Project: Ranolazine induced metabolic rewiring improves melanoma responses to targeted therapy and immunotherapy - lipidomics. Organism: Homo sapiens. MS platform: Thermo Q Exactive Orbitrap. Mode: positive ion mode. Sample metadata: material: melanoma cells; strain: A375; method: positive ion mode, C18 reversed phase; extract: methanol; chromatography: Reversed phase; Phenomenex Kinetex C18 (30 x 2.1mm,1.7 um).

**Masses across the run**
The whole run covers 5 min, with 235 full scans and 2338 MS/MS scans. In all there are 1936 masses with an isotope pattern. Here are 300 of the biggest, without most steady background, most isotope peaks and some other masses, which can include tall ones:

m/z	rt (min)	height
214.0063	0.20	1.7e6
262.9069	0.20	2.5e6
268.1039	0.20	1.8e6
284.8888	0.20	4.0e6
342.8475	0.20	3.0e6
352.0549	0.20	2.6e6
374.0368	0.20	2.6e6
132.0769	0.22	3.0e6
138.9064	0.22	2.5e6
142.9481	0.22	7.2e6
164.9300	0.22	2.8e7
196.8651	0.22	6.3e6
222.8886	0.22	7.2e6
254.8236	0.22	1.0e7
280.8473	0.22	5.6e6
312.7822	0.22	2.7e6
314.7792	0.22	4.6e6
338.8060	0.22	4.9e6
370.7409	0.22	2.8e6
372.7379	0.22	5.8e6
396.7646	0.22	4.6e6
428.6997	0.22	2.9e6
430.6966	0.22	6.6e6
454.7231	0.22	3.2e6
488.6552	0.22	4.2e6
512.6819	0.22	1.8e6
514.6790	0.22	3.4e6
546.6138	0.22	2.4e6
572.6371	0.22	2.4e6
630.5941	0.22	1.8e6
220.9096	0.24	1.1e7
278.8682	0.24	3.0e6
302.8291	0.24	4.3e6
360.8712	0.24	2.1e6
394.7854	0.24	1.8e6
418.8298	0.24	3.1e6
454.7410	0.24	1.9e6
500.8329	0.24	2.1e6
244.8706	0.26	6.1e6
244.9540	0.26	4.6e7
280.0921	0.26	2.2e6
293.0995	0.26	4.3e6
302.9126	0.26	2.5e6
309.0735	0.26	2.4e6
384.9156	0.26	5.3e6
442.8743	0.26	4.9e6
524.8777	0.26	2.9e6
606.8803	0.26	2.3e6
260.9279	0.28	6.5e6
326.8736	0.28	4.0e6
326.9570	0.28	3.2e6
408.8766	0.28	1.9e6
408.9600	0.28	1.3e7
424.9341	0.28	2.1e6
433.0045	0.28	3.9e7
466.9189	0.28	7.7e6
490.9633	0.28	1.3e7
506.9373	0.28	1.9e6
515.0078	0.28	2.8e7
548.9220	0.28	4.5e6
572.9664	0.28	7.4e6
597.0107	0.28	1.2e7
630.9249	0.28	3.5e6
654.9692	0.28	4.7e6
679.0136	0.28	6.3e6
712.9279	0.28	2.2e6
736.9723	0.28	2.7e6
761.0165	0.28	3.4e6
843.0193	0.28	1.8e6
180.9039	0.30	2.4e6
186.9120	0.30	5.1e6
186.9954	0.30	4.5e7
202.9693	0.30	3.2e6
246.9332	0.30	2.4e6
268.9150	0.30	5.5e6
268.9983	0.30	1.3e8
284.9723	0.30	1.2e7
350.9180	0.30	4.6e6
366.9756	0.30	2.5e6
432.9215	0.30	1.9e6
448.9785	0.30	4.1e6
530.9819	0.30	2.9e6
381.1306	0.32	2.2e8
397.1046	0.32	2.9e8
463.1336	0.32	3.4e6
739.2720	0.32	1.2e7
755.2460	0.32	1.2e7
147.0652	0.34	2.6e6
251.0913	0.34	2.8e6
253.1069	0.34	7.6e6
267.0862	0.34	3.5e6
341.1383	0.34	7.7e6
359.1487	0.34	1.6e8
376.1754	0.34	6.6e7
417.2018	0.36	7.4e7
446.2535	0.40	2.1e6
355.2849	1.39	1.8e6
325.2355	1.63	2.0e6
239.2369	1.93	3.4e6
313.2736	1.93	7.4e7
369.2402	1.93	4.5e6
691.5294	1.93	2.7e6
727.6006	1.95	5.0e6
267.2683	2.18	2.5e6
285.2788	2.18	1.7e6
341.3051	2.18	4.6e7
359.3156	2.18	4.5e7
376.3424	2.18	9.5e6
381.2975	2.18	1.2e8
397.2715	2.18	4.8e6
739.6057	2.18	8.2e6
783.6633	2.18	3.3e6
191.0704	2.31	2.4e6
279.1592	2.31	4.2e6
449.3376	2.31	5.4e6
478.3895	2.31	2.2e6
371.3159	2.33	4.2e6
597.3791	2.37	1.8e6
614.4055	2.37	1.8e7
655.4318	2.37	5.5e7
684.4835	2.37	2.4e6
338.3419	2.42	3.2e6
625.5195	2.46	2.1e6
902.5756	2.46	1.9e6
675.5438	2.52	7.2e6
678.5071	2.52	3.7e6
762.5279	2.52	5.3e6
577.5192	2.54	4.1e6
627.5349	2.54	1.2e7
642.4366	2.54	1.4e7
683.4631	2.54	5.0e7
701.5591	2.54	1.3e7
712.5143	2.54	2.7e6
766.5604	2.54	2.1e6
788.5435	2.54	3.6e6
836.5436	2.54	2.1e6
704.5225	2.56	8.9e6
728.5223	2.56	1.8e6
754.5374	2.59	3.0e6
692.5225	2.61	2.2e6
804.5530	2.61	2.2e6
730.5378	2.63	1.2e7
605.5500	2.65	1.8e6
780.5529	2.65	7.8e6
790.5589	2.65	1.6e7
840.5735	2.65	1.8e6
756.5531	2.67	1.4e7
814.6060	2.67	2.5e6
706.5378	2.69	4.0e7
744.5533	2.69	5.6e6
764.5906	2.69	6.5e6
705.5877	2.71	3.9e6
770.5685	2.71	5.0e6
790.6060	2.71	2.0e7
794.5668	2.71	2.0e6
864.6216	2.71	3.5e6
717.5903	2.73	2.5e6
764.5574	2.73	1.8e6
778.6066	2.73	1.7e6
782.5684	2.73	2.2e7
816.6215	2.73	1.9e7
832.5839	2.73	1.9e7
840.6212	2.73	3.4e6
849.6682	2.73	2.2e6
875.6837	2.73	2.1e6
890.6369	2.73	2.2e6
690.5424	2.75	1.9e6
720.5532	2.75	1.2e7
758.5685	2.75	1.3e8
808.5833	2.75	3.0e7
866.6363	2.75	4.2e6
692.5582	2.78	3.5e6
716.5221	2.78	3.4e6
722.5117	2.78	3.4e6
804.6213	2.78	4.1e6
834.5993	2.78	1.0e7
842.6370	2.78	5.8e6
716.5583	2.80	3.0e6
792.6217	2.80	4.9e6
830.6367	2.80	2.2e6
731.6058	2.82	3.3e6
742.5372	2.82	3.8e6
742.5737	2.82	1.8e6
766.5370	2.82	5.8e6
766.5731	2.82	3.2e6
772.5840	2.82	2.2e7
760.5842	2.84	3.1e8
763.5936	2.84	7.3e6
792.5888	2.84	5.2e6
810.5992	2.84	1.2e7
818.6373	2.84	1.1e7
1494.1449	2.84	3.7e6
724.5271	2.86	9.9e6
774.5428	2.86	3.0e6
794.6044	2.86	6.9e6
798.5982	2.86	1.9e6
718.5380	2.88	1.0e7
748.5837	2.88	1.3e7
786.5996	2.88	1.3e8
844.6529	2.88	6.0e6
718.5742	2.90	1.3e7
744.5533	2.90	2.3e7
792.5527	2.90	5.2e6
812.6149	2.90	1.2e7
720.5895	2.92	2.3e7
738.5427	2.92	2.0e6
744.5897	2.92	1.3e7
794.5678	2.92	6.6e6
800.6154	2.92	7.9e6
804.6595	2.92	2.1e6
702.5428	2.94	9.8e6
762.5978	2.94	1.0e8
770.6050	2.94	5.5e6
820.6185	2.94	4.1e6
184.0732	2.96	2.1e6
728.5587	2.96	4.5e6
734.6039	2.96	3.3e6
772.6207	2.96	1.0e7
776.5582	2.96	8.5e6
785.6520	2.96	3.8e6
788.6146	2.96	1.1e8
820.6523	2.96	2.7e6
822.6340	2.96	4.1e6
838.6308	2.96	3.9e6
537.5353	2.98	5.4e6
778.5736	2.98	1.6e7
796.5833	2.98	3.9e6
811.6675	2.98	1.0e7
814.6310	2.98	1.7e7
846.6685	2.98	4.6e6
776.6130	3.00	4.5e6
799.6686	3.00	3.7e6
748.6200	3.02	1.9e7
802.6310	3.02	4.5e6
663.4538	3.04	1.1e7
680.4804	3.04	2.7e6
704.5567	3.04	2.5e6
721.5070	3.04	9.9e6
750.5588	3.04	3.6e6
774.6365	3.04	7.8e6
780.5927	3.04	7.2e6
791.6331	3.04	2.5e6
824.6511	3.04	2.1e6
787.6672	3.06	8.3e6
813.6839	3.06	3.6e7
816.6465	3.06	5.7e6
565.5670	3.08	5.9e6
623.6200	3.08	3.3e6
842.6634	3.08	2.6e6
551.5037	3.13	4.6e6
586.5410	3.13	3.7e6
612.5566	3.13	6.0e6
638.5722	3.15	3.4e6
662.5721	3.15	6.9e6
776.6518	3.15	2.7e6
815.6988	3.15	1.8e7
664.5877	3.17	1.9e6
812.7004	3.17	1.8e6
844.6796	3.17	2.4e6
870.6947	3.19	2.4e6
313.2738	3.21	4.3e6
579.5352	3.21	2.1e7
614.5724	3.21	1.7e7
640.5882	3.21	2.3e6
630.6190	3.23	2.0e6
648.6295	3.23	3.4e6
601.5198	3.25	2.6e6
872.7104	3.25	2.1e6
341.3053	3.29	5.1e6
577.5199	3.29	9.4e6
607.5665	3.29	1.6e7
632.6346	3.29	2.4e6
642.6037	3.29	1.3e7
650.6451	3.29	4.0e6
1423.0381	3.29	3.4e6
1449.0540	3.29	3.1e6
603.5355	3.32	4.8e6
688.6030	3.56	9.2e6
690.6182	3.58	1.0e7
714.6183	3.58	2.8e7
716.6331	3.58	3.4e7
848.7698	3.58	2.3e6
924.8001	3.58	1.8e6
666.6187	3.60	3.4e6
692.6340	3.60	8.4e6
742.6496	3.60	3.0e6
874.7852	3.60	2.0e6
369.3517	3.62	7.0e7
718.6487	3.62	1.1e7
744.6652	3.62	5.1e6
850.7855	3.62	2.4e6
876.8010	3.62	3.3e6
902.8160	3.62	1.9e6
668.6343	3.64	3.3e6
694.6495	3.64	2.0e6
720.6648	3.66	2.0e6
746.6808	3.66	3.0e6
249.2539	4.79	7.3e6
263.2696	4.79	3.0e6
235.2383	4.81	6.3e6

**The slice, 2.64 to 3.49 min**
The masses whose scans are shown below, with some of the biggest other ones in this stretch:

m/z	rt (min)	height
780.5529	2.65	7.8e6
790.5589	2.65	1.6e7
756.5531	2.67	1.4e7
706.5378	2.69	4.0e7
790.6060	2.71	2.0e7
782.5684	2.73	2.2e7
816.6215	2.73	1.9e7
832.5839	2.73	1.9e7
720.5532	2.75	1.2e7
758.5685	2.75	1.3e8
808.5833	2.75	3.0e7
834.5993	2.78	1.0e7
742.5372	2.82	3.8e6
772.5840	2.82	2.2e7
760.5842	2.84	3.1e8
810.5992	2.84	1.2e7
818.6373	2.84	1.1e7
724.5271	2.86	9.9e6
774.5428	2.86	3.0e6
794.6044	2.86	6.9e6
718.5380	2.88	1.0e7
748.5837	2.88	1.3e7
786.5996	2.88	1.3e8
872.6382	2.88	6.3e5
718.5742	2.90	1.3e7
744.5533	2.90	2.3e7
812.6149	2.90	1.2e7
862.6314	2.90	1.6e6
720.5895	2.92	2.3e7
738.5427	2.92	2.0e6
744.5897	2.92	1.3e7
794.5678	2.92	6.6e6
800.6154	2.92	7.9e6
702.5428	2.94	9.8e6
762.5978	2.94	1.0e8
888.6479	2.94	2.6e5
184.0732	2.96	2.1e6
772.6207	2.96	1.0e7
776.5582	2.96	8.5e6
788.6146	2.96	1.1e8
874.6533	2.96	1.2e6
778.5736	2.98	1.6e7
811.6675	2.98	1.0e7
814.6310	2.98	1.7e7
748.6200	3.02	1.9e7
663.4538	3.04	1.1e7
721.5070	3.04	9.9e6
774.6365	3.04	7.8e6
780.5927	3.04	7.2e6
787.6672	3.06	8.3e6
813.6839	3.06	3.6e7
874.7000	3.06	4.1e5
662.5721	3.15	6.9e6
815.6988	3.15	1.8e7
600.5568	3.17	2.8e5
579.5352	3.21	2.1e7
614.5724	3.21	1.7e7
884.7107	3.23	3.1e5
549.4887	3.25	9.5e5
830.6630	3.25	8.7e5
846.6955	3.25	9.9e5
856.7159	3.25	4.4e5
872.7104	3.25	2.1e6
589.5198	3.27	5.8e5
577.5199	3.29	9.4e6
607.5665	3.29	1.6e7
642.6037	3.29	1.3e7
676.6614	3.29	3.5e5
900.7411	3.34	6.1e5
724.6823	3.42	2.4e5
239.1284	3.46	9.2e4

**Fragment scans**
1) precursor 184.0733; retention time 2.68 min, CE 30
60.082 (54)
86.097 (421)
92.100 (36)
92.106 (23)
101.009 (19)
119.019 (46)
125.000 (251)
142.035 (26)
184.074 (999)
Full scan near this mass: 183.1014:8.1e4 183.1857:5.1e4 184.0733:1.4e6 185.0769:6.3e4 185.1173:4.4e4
Assigned ions: 125.000 C2H6O4P+, 86.097 C5H12N+, 60.082 C3H10N+. Composition C5H15NO4P+; not identified further. Possibly formed in the source.

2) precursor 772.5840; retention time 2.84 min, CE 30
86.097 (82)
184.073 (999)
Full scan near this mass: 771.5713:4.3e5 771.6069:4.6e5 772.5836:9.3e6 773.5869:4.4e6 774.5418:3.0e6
Composition C43H83NO8P+; not identified further. Likely class: Glycerophospholipids.

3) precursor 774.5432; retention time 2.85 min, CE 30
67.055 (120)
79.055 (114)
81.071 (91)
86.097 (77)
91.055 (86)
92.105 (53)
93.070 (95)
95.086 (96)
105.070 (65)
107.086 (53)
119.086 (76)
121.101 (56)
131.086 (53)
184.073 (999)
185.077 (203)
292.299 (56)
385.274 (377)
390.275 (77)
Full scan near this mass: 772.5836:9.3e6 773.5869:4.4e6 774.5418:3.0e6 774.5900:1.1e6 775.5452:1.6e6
Assigned product ions: 385.274 C18H42O6P+, 184.073 C5H15NO4P+, 79.055 C6H7+, 67.055 C5H7+. Composition C45H77NO7P+; not identified further. Likely class: Glycerophospholipids.

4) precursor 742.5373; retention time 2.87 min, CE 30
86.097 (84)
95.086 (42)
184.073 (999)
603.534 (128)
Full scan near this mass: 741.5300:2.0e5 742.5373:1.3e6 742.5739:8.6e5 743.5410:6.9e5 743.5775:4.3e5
Composition C39H78NNaO8P+; not identified further. Likely class: Glycerophospholipids. This ion alone may not settle the call.

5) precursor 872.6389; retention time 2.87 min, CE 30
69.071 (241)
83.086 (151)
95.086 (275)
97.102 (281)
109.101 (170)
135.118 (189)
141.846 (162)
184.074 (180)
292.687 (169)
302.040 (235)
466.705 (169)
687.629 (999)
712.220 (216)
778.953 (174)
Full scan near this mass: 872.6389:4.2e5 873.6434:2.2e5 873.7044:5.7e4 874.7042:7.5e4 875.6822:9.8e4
Fragment formulas: 97.102 C7H13+, 95.086 C7H11+, 69.071 C5H9+. phosphatidylserine; PS 42:2; C48H90NO10P; [M+H]+. Only the total of carbons and double bonds is known.

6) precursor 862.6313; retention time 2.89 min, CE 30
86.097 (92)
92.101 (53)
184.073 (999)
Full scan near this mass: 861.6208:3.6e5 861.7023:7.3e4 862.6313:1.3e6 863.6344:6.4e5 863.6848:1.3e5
Assigned product ions: 184.073 C5H15NO4P+, 86.097 C5H12N+. PC 42:6, C50H88NO8P, [M+H]+; phosphatidylcholine by its class-specific fragments. Only the total of carbons and double bonds is known.

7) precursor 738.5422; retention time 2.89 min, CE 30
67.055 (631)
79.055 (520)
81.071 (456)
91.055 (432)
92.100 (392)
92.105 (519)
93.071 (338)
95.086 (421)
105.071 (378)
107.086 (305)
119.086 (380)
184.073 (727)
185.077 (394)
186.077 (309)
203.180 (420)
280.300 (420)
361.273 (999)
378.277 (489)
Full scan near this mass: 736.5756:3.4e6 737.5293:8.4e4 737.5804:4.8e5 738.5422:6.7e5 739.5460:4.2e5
Assigned ions: 184.073 C5H15NO4P+, 95.086 C7H11+, 91.055 C7H7+, 81.071 C6H9+, 79.055 C6H7+, 67.055 C5H7+. [M+H]+ of PC O-34:5, C42H76NO7P (rule-based lipid annotation). Only the total of carbons and double bonds is known.

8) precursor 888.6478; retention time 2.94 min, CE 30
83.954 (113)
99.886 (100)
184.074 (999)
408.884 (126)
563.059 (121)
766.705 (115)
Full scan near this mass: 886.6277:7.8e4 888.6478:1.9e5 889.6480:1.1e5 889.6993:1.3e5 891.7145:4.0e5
phosphatidylcholine; PC 44:7; C52H90NO8P; [M+H]+. Only the total of carbons and double bonds is known.

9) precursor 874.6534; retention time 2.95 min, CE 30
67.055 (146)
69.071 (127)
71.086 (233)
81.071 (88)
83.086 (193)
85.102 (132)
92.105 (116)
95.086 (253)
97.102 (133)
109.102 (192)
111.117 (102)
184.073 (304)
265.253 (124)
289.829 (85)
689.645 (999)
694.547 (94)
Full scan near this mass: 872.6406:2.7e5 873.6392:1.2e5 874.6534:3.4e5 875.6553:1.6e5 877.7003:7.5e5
Peaks explained: 689.645 C45H85O4+, 95.086 C7H11+, 83.086 C6H11+, 71.086 C5H11+. Fragments are those of a phosphatidylserine. Mass fits PS 42:1, C48H92NO10P, as [M+H]+.

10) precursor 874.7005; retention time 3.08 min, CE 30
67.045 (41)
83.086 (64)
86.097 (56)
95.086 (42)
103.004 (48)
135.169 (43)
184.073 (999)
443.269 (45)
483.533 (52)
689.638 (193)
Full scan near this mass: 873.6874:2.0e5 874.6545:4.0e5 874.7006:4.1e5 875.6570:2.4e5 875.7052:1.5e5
By mass alone: 86.097 C5H12N+, 83.086 C6H11+. No formula scored well. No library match.

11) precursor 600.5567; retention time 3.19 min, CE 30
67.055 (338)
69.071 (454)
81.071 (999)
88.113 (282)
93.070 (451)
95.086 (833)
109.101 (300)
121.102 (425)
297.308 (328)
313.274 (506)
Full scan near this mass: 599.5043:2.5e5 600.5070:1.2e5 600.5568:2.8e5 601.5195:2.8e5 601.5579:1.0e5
Tentative composition C36H74NO5+. A better scan would help confirm this.

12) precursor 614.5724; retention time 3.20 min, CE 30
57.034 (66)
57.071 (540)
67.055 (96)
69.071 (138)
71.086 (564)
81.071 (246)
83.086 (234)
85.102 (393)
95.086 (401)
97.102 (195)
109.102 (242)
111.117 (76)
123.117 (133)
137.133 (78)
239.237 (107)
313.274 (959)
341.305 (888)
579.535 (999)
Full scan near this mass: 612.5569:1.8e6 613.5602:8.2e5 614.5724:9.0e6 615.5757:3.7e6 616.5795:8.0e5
Fragment formulas: 95.086 C7H11+, 85.102 C6H13+, 71.086 C5H11+, 57.071 C4H9+. Level 3: DG 16:0_18:0 | C37H72O5 | [M+NH4]+. The spectrum gives chain length, not branching or attachment site.

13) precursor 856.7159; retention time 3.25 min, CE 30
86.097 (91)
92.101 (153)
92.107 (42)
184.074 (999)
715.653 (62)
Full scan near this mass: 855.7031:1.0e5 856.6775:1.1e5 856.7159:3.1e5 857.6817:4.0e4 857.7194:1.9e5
Assigned ions: 184.074 C5H15NO4P+, 86.097 C5H12N+. ether phosphatidylcholine; PC O-42:2; C50H98NO7P; [M+H]+.

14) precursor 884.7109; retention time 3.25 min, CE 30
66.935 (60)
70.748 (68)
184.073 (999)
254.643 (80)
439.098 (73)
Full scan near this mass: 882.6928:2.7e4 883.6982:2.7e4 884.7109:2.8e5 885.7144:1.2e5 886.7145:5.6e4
Tentative composition C51H99NO8P+. Likely class: Glycerophospholipids.

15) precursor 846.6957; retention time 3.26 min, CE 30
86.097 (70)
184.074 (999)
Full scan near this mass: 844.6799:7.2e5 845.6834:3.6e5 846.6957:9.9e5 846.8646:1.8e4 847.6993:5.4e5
Peaks explained: 184.074 C5H15NO4P+, 86.097 C5H12N+. Fragments are those of a phosphatidylcholine. Mass fits PC 40:0, C48H96NO8P, as [M+H]+.

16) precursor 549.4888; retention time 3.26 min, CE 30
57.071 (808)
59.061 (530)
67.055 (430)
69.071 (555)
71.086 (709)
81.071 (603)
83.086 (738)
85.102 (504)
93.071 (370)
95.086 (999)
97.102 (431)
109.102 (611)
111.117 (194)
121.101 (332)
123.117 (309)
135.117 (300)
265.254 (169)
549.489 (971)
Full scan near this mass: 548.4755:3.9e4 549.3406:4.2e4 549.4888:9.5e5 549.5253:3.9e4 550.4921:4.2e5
Peaks explained: 95.086 C7H11+, 83.086 C6H11+, 71.086 C5H11+, 57.071 C4H9+. C35H65O4+; most likely C35H66O5 as [M+H-H2O]+. No structure assigned. Likely class: Glycerolipids.

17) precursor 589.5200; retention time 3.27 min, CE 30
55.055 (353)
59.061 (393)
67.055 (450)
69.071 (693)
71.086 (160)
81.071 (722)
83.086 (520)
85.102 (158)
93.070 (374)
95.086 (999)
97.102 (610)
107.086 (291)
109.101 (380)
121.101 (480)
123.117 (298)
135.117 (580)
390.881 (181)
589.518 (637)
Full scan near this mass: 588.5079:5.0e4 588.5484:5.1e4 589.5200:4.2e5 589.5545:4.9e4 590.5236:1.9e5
Fragments: 135.117 C10H15+, 97.102 C7H13+, 95.086 C7H11+, 83.086 C6H11+, 81.071 C6H9+, 69.071 C5H9+. The ion is best explained as C38H69O4+.

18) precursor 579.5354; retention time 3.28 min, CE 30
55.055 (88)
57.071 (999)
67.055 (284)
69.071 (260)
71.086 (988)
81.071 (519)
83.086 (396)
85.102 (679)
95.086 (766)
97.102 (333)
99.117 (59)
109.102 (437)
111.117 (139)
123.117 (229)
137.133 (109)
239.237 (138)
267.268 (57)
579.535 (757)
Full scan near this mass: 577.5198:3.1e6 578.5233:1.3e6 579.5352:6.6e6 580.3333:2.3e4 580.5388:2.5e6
Elutes with scan 12, and the two masses fit one molecule, C37H72O5, as [M+NH4]+ there and [M+H-H2O]+ here. So this ion is probably C37H71O4+.

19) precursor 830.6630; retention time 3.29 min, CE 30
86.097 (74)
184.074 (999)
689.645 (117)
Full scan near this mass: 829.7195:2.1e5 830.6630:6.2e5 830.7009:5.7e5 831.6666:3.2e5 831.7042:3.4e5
Peaks explained: 184.074 C5H15NO4P+, 86.097 C5H12N+. Composition C47H93NO8P+; not identified further. Likely class: Glycerophospholipids.

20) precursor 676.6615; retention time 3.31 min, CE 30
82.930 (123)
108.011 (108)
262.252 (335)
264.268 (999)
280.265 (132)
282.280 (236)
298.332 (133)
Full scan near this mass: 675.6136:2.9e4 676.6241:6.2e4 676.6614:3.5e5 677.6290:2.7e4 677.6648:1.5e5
Fragments: 282.280 C18H36NO+, 280.265 C18H34NO+. Fragments are those of a ceramide. Mass fits Cer 18:1;O2/26:1, C44H85NO3, as [M+H]+.

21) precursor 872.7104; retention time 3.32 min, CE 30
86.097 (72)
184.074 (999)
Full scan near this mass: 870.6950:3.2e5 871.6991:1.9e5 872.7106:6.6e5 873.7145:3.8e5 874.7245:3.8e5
Fragments: 184.074 C5H15NO4P+, 86.097 C5H12N+. [M+H]+ of PC 42:1, C50H98NO8P (rule-based lipid annotation). Sum composition; the individual chains are not resolved.

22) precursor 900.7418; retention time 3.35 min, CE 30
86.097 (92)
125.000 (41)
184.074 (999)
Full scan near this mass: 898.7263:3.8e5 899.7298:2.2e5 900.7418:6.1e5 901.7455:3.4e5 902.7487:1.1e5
Assigned product ions: 184.074 C5H15NO4P+, 125.000 C2H6O4P+, 86.097 C5H12N+. Level 3: PC 44:1 | C52H102NO8P | [M+H]+. Only the total of carbons and double bonds is known.

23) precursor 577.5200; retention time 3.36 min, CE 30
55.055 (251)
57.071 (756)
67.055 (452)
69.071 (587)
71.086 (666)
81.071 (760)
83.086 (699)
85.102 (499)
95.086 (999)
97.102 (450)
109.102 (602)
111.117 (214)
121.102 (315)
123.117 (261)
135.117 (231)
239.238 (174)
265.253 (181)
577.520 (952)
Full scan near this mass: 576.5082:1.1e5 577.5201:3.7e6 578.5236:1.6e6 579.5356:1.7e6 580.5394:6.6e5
Peaks explained: 95.086 C7H11+, 81.071 C6H9+. Composition C37H69O4+; not identified further. Likely class: Glycerolipids.

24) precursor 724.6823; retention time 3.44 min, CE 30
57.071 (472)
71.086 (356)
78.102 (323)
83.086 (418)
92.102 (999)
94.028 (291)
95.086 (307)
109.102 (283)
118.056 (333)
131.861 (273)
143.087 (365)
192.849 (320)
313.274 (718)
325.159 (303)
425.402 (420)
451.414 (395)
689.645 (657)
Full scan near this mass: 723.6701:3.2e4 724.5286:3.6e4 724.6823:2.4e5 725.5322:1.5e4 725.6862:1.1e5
Peaks explained: 425.402 C27H53O3+, 313.274 C19H37O3+, 95.086 C7H11+, 83.086 C6H11+, 71.086 C5H11+, 57.071 C4H9+. Lipid: DG 42:1 (C45H86O5, [M+NH4]+).

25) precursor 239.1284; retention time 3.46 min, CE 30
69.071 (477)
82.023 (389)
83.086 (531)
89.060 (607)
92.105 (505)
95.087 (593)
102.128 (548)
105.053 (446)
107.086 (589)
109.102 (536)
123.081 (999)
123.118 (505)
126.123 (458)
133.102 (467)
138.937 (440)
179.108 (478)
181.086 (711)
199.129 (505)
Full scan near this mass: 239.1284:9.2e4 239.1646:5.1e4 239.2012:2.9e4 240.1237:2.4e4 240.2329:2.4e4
Neutral losses: C2H4O2 to 179.108, C5H8O4 to 107.086. Fragment formulas: 181.086 C10H13O3+, 123.081 C8H11O+, 95.087 C7H11+, 89.060 C4H9O2+. Tentative composition C13H19O4+. The spectrum may be mixed.

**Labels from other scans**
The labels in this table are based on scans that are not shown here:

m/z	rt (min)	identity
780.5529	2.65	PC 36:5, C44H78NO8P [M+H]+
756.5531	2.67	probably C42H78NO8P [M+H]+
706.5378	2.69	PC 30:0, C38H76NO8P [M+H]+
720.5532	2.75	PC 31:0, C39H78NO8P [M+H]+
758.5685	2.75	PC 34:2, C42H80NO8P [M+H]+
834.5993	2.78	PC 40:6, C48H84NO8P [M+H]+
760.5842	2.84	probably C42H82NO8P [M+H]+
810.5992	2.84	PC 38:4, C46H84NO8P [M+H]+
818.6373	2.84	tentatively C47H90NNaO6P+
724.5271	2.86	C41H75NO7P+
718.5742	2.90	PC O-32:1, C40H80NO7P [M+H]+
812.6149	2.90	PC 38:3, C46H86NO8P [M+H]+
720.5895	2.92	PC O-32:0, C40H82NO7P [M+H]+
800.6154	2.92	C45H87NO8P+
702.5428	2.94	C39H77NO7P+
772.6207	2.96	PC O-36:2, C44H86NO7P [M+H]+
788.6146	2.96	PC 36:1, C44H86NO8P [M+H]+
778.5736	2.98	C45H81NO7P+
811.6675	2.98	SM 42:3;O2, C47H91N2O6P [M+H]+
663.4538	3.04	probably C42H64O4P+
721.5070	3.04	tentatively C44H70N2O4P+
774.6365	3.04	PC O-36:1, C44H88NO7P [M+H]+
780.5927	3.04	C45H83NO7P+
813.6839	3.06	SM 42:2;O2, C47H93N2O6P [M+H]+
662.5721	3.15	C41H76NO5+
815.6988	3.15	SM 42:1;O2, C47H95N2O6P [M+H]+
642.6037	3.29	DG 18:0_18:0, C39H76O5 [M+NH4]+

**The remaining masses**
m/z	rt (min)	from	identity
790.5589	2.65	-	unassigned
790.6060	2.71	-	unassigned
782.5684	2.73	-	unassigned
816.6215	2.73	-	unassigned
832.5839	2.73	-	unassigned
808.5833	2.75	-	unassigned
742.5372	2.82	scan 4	probably C39H78NNaO8P+
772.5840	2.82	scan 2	C43H83NO8P+
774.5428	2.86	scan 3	C45H77NO7P+
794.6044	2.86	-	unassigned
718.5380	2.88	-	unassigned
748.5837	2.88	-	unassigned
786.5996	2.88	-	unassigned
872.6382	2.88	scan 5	PS 42:2, C48H90NO10P [M+H]+
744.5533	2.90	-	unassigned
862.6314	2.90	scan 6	PC 42:6, C50H88NO8P [M+H]+
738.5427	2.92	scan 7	PC O-34:5, C42H76NO7P [M+H]+
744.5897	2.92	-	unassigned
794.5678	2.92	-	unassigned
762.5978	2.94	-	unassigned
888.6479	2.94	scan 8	PC 44:7, C52H90NO8P [M+H]+
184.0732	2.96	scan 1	C5H15NO4P+
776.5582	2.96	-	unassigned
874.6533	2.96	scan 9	PS 42:1, C48H92NO10P [M+H]+
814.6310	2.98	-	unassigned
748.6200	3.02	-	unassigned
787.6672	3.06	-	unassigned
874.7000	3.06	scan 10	unassigned
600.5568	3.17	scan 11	tentatively C36H74NO5+
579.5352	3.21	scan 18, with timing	probably [M+H-H2O]+ of the molecule that gives 614.5724 (DG 16:0_18:0)
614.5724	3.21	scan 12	DG 16:0_18:0, C37H72O5 [M+NH4]+
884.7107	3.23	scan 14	tentatively C51H99NO8P+
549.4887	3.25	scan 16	probably C35H66O5 [M+H-H2O]+
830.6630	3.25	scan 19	C47H93NO8P+
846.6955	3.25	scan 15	PC 40:0, C48H96NO8P [M+H]+
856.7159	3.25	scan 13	PC O-42:2, C50H98NO7P [M+H]+
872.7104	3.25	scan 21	PC 42:1, C50H98NO8P [M+H]+
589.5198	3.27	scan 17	C38H69O4+
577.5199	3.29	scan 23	C37H69O4+
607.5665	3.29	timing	probably [M+H-H2O]+ of the molecule that gives 642.6037 (DG 18:0_18:0)
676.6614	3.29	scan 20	Cer 18:1;O2/26:1, C44H85NO3 [M+H]+
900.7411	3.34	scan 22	PC 44:1, C52H102NO8P [M+H]+
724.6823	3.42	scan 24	DG 42:1, C45H86O5 [M+NH4]+
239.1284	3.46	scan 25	tentatively C13H19O4+ (the spectrum may be mixed)

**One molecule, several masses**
- At 3.21 min, 2 masses probably come from one molecule, DG 16:0_18:0 (C37H72O5): 614.5724 [M+NH4]+ and 579.5352 [M+H-H2O]+.
- At 3.29 min, 2 masses probably come from one molecule, DG 18:0_18:0 (C39H76O5): 642.6037 [M+NH4]+ and 607.5665 [M+H-H2O]+.